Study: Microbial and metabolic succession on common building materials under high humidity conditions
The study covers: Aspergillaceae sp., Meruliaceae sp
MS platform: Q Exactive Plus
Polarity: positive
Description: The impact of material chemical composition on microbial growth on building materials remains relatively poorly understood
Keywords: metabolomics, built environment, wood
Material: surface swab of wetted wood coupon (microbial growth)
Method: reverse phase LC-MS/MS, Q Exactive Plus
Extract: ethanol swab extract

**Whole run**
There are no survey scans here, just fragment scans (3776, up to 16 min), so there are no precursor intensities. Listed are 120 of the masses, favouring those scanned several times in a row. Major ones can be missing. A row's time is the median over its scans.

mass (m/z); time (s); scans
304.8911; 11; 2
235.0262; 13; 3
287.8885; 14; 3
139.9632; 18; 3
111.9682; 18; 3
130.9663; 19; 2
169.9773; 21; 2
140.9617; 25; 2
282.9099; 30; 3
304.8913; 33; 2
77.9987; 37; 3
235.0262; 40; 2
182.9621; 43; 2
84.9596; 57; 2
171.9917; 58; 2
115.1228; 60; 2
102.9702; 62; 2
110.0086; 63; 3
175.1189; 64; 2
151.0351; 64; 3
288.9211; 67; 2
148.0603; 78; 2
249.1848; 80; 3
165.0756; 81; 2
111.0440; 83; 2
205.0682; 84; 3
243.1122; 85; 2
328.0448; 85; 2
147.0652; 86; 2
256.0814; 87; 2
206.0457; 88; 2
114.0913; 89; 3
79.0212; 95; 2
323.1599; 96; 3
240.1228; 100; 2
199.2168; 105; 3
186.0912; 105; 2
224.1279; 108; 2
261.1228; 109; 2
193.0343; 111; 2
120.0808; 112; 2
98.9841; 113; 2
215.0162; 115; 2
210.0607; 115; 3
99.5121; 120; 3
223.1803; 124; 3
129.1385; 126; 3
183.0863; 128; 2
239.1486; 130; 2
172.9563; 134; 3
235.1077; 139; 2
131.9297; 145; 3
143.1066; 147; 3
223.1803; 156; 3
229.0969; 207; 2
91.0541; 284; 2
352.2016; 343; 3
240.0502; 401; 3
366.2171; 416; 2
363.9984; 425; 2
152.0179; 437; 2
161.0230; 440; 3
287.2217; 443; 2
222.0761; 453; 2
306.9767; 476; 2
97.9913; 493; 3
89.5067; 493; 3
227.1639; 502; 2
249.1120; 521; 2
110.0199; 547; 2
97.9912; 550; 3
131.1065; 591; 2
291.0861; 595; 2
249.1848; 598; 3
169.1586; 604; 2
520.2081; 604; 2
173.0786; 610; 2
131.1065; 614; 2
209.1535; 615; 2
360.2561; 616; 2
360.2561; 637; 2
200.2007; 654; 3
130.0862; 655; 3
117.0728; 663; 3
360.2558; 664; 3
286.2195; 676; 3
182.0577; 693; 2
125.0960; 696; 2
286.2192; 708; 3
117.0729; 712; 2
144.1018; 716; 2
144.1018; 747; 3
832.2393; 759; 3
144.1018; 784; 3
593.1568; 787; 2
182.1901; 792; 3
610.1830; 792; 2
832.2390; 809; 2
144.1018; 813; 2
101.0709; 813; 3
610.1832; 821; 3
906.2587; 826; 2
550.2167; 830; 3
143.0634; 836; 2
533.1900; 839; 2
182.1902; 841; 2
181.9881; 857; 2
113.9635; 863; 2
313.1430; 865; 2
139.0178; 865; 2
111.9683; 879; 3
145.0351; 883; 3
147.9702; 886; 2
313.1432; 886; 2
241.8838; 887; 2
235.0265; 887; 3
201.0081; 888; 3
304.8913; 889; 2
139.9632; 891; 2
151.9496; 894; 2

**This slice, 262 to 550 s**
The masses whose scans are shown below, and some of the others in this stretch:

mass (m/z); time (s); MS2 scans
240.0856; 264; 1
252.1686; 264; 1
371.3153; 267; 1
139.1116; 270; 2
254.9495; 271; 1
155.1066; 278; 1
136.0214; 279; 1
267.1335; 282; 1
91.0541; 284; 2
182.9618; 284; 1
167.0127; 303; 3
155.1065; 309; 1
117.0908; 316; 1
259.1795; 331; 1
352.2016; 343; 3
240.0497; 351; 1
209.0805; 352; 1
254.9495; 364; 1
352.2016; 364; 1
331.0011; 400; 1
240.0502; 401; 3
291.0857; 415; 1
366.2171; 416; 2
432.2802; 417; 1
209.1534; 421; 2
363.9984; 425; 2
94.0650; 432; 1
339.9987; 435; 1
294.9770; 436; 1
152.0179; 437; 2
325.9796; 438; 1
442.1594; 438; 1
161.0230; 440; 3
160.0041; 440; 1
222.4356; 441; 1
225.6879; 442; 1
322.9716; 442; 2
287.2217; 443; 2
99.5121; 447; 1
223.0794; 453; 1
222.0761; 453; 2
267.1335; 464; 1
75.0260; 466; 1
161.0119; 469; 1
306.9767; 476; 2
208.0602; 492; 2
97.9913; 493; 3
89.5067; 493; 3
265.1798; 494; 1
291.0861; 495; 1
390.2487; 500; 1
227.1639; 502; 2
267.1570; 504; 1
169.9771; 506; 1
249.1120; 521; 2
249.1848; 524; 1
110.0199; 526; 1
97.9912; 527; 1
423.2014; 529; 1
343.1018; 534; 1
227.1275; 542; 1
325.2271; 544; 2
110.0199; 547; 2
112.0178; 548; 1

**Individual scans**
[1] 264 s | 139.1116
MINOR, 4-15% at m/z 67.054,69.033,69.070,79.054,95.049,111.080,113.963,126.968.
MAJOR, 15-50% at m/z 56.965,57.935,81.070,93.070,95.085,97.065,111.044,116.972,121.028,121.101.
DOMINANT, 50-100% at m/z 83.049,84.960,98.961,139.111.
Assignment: Composition C9H15O+; not identified further. Some main peaks are unassigned, so the spectrum may be mixed.

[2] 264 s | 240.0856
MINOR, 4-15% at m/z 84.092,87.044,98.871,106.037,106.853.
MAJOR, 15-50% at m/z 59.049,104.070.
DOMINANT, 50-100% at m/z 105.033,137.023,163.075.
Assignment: Fragments with one fitting formula: 104.070 C4H10NO2+, 87.044 C4H7O2+, 59.049 C3H7O+. Formula candidates: C11H14NO5+, score 0.50.

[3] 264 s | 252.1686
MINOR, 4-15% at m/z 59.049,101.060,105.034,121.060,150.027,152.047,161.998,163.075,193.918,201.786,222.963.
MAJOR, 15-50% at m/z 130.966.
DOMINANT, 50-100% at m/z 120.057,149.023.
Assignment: Fragments with one fitting formula: 101.060 C5H9O2+, 59.049 C3H7O+.

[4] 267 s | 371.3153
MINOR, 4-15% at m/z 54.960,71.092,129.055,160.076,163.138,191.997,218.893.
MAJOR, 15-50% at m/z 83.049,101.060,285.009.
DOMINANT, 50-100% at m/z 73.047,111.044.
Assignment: Likely siloxane background ion.

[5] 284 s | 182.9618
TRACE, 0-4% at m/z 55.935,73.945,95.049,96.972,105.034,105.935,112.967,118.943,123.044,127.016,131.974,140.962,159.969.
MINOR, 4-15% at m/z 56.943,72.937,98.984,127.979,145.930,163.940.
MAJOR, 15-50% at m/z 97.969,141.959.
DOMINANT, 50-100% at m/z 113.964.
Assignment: Likely inorganic or metal-containing ion.

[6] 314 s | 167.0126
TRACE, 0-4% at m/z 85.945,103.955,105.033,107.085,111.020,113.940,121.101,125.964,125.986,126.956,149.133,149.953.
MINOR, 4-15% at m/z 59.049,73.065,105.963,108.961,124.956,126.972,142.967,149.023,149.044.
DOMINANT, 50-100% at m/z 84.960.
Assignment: Fragments with one fitting formula: 59.049 C3H7O+.

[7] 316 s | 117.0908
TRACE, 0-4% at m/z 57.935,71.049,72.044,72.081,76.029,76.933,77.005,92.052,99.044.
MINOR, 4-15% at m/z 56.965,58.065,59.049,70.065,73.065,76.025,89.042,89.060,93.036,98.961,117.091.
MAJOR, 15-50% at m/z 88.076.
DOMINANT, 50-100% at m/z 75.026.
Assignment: Composition C6H13O2+; not identified further. A better scan would help confirm this. Some main peaks are unassigned, so the spectrum may be mixed.

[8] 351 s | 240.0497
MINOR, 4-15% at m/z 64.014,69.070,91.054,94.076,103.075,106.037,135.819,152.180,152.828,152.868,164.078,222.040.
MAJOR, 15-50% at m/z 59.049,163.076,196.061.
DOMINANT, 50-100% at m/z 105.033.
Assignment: Ion formula probably C10H10NO6+.
Peak formulas, by exact mass:
  91.054 C7H7+
  105.033 C7H5O+
  196.061 C9H10NO4+ (loss of CO2)
  222.040 C10H8NO5+ (loss of H2O)

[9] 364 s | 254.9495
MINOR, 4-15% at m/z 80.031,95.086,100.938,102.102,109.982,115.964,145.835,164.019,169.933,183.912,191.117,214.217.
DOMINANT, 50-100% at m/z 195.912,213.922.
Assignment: Likely inorganic or metal-containing ion.

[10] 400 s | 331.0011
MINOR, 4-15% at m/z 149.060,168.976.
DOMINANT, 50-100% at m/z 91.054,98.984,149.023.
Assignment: Fragments with one fitting formula: 91.054 C7H7+. Commonly read as 91.054 (benzyl or tropylium), though other structures fit. Formula candidates: C13H9ClFO7+, score 0.33; C12H9FO8P+, score 0.15; C10H13NaO7PS+, score 0.09.

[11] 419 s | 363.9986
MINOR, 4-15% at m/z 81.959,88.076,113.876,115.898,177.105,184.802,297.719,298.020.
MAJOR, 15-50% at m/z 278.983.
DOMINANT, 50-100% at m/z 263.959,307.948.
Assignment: Likely inorganic or metal-containing ion.

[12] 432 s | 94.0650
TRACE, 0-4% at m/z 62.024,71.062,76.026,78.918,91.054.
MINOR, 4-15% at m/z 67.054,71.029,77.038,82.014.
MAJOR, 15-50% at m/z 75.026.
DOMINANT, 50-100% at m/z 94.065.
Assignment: Composition C6H8N+; not identified further.

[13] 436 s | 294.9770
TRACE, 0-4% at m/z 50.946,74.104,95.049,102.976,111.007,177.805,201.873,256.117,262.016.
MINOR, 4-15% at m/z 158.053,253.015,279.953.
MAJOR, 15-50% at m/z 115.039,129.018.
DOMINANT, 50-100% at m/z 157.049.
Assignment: Formula candidates: C10H9Cl2O6+, score 0.35.

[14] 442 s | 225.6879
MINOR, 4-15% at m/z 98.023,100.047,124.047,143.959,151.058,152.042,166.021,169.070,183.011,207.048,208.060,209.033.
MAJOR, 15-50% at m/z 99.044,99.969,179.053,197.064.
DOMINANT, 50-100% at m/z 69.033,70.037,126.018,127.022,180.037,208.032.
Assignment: No confident match or formula.

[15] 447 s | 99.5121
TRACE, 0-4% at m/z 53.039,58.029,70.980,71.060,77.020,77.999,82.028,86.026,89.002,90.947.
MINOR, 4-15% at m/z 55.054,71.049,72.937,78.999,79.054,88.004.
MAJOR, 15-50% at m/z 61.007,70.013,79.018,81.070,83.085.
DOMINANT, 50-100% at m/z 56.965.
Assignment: No confident match or formula.

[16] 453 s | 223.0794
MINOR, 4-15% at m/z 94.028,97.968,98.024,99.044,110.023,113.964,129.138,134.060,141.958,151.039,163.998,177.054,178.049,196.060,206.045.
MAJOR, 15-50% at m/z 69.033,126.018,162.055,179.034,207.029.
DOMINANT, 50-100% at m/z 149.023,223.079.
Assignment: Composition C11H12NO4+; not identified further. The selected precursor is its M+1 isotope peak.

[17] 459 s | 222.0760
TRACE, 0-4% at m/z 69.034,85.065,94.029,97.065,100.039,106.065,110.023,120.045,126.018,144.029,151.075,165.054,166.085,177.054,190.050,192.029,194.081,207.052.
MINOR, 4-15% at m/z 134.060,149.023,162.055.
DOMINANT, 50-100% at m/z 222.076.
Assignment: Composition C11H12NO4+; not identified further.
Peak formulas, by exact mass:
  69.034 C4H5O+
  85.065 C5H9O+
  94.029 C5H4NO+
  97.065 C6H9O+
  100.039 C4H6NO2+
  106.065 C7H8N+
  110.023 C5H4NO2+
  120.045 C7H6NO+
  126.018 C5H4NO3+ (loss of C6H8O)
  134.060 C8H8NO+ (loss of C3H4O3)
  144.029 C5H6NO4+ (loss of C6H6)
  149.023 C8H5O3+ (loss of C3H7NO)
  151.075 C9H11O2+ (loss of C2HNO2)
  162.055 C9H8NO2+ (loss of C2H4O2)
  165.054 C9H9O3+ (loss of C2H3NO)
  166.085 C9H12NO2+ (loss of C2O2)
  177.054 C10H9O3+ (loss of CH3NO)
  190.050 C10H8NO3+ (loss of CH4O)
  192.029 C9H6NO4+ (loss of C2H6)
  194.081 C10H12NO3+ (loss of CO)
  207.052 C10H9NO4+•
  222.076 C11H12NO4+ precursor

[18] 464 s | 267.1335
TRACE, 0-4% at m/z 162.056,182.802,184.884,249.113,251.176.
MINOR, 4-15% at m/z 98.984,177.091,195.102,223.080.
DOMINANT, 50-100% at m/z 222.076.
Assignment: Ion formula probably C13H19N2O4+. This ion alone may not settle the call.
Peak formulas, by exact mass:
  177.091 C11H13O2+ (loss of C2H6N2O2)
  195.102 C11H15O3+ (loss of C2H4N2O)
  222.076 C11H12NO4+ (loss of C2H7N)

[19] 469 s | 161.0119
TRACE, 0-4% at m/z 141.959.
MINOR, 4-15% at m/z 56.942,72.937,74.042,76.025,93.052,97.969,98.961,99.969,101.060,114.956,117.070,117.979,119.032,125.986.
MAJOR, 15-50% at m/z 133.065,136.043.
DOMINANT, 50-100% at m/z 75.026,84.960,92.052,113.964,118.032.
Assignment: Not annotated.

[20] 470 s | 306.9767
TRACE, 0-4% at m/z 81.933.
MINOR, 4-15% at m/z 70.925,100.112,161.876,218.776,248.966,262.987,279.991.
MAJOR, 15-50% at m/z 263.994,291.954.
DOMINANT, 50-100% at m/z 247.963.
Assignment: Likely inorganic or metal-containing ion.

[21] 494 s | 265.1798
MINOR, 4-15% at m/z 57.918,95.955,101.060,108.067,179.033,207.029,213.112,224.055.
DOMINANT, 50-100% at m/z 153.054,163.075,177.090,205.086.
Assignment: Ion formula probably C16H25O3+.
Peak formulas, by exact mass:
  101.060 C5H9O2+
  153.054 C8H9O3+
  163.075 C10H11O2+
  177.090 C11H13O2+ (loss of C5H12O)

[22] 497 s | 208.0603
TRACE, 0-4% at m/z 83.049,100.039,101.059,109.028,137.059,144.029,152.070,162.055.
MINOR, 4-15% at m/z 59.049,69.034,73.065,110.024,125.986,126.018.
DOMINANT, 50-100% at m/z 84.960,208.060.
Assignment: Composition C10H10NO4+; not identified further. A better scan would help confirm this.

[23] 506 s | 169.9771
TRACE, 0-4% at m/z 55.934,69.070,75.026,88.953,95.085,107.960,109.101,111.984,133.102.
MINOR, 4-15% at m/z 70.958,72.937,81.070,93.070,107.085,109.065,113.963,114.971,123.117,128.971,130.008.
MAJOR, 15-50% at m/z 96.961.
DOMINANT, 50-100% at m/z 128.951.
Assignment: Probably not a sample metabolite as such: iron adduct ion, FeC4H6N2O2+.

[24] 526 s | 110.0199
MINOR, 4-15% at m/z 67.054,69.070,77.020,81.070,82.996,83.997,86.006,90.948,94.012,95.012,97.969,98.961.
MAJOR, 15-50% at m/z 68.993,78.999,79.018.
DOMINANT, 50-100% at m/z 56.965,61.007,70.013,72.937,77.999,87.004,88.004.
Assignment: Not annotated.

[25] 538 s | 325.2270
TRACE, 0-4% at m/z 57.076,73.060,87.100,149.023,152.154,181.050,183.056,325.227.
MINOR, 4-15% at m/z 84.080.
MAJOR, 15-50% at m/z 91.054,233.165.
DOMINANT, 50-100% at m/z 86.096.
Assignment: C21H29N2O, seen as [M]+; assigned to Denatonium, CC[N+](CC)(CC(=O)Nc1c(C)cccc1C)Cc1ccccc1.
Chance of each structure for C21H29N2O [M]+:
  Denatonium, CC[N+](CC)(CC(=O)Nc1c(C)cccc1C)Cc1ccccc1, p=0.90
  other, p=0.10
Peak formulas, by exact mass:
  84.080 C5H10N+
  86.096 C5H12N+
  91.054 C7H7+ benzyl/tropylium
  233.165 C14H21N2O+ (loss of C7H8)
  325.227 C21H29N2O+ precursor

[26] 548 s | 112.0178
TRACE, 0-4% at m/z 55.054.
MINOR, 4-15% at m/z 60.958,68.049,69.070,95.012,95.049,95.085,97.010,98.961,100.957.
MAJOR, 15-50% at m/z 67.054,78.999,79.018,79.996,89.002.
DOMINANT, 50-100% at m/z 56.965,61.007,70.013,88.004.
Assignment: Unknown.

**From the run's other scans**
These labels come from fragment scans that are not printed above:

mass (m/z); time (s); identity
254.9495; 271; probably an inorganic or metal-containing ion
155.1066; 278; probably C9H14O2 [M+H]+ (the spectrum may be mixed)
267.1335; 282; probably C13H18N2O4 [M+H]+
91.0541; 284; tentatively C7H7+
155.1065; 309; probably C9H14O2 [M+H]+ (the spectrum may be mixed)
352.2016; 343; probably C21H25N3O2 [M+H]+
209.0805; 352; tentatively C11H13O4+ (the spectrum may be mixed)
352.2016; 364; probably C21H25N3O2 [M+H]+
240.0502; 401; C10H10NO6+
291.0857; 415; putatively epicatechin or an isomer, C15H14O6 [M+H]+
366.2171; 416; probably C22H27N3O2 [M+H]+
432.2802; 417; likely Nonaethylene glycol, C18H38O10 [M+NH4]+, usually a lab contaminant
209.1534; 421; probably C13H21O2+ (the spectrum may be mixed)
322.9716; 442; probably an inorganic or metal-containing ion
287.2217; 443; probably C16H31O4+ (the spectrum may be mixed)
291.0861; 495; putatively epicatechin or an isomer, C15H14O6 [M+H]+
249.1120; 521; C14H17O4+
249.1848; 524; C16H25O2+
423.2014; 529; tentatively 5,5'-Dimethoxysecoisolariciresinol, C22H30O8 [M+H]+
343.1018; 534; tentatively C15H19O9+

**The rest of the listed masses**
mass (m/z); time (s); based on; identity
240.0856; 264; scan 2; unassigned
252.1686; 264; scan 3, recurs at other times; unassigned (perhaps background, or a peak's tail)
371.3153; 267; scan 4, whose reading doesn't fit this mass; unassigned
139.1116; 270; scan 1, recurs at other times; probably C9H15O+ (the spectrum may be mixed) (perhaps background, or a peak's tail)
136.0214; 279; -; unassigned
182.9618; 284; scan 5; probably an inorganic or metal-containing ion
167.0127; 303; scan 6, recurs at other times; unassigned (perhaps background, or a peak's tail)
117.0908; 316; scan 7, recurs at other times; probably C6H13O2+ (the spectrum may be mixed) (perhaps background, or a peak's tail)
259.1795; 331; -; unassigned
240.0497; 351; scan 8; tentatively C10H10NO6+
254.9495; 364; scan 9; probably an inorganic or metal-containing ion
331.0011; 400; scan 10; unassigned
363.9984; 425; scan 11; probably an inorganic or metal-containing ion
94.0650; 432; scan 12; probably C6H8N+
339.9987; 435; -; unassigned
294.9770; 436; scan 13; unassigned
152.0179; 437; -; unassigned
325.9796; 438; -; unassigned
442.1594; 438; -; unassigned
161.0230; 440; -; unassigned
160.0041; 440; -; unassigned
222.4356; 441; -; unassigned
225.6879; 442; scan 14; unassigned
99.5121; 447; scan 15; unassigned
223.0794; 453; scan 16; perhaps an isotope peak of C11H12NO4+
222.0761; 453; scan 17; C11H12NO4+
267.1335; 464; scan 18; tentatively C13H19N2O4+
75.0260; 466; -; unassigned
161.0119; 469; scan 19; unassigned
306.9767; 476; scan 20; probably an inorganic or metal-containing ion
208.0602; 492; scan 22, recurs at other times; probably C10H10NO4+ (perhaps background, or a peak's tail)
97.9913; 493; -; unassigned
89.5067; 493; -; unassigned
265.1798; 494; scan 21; tentatively C16H25O3+
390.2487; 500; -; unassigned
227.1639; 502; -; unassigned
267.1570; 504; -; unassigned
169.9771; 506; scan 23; probably an iron adduct ion
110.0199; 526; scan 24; unassigned
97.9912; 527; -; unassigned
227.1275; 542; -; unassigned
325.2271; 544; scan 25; Denatonium, C21H29N2O [M]+, usually a lab contaminant
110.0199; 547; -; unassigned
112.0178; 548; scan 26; unassigned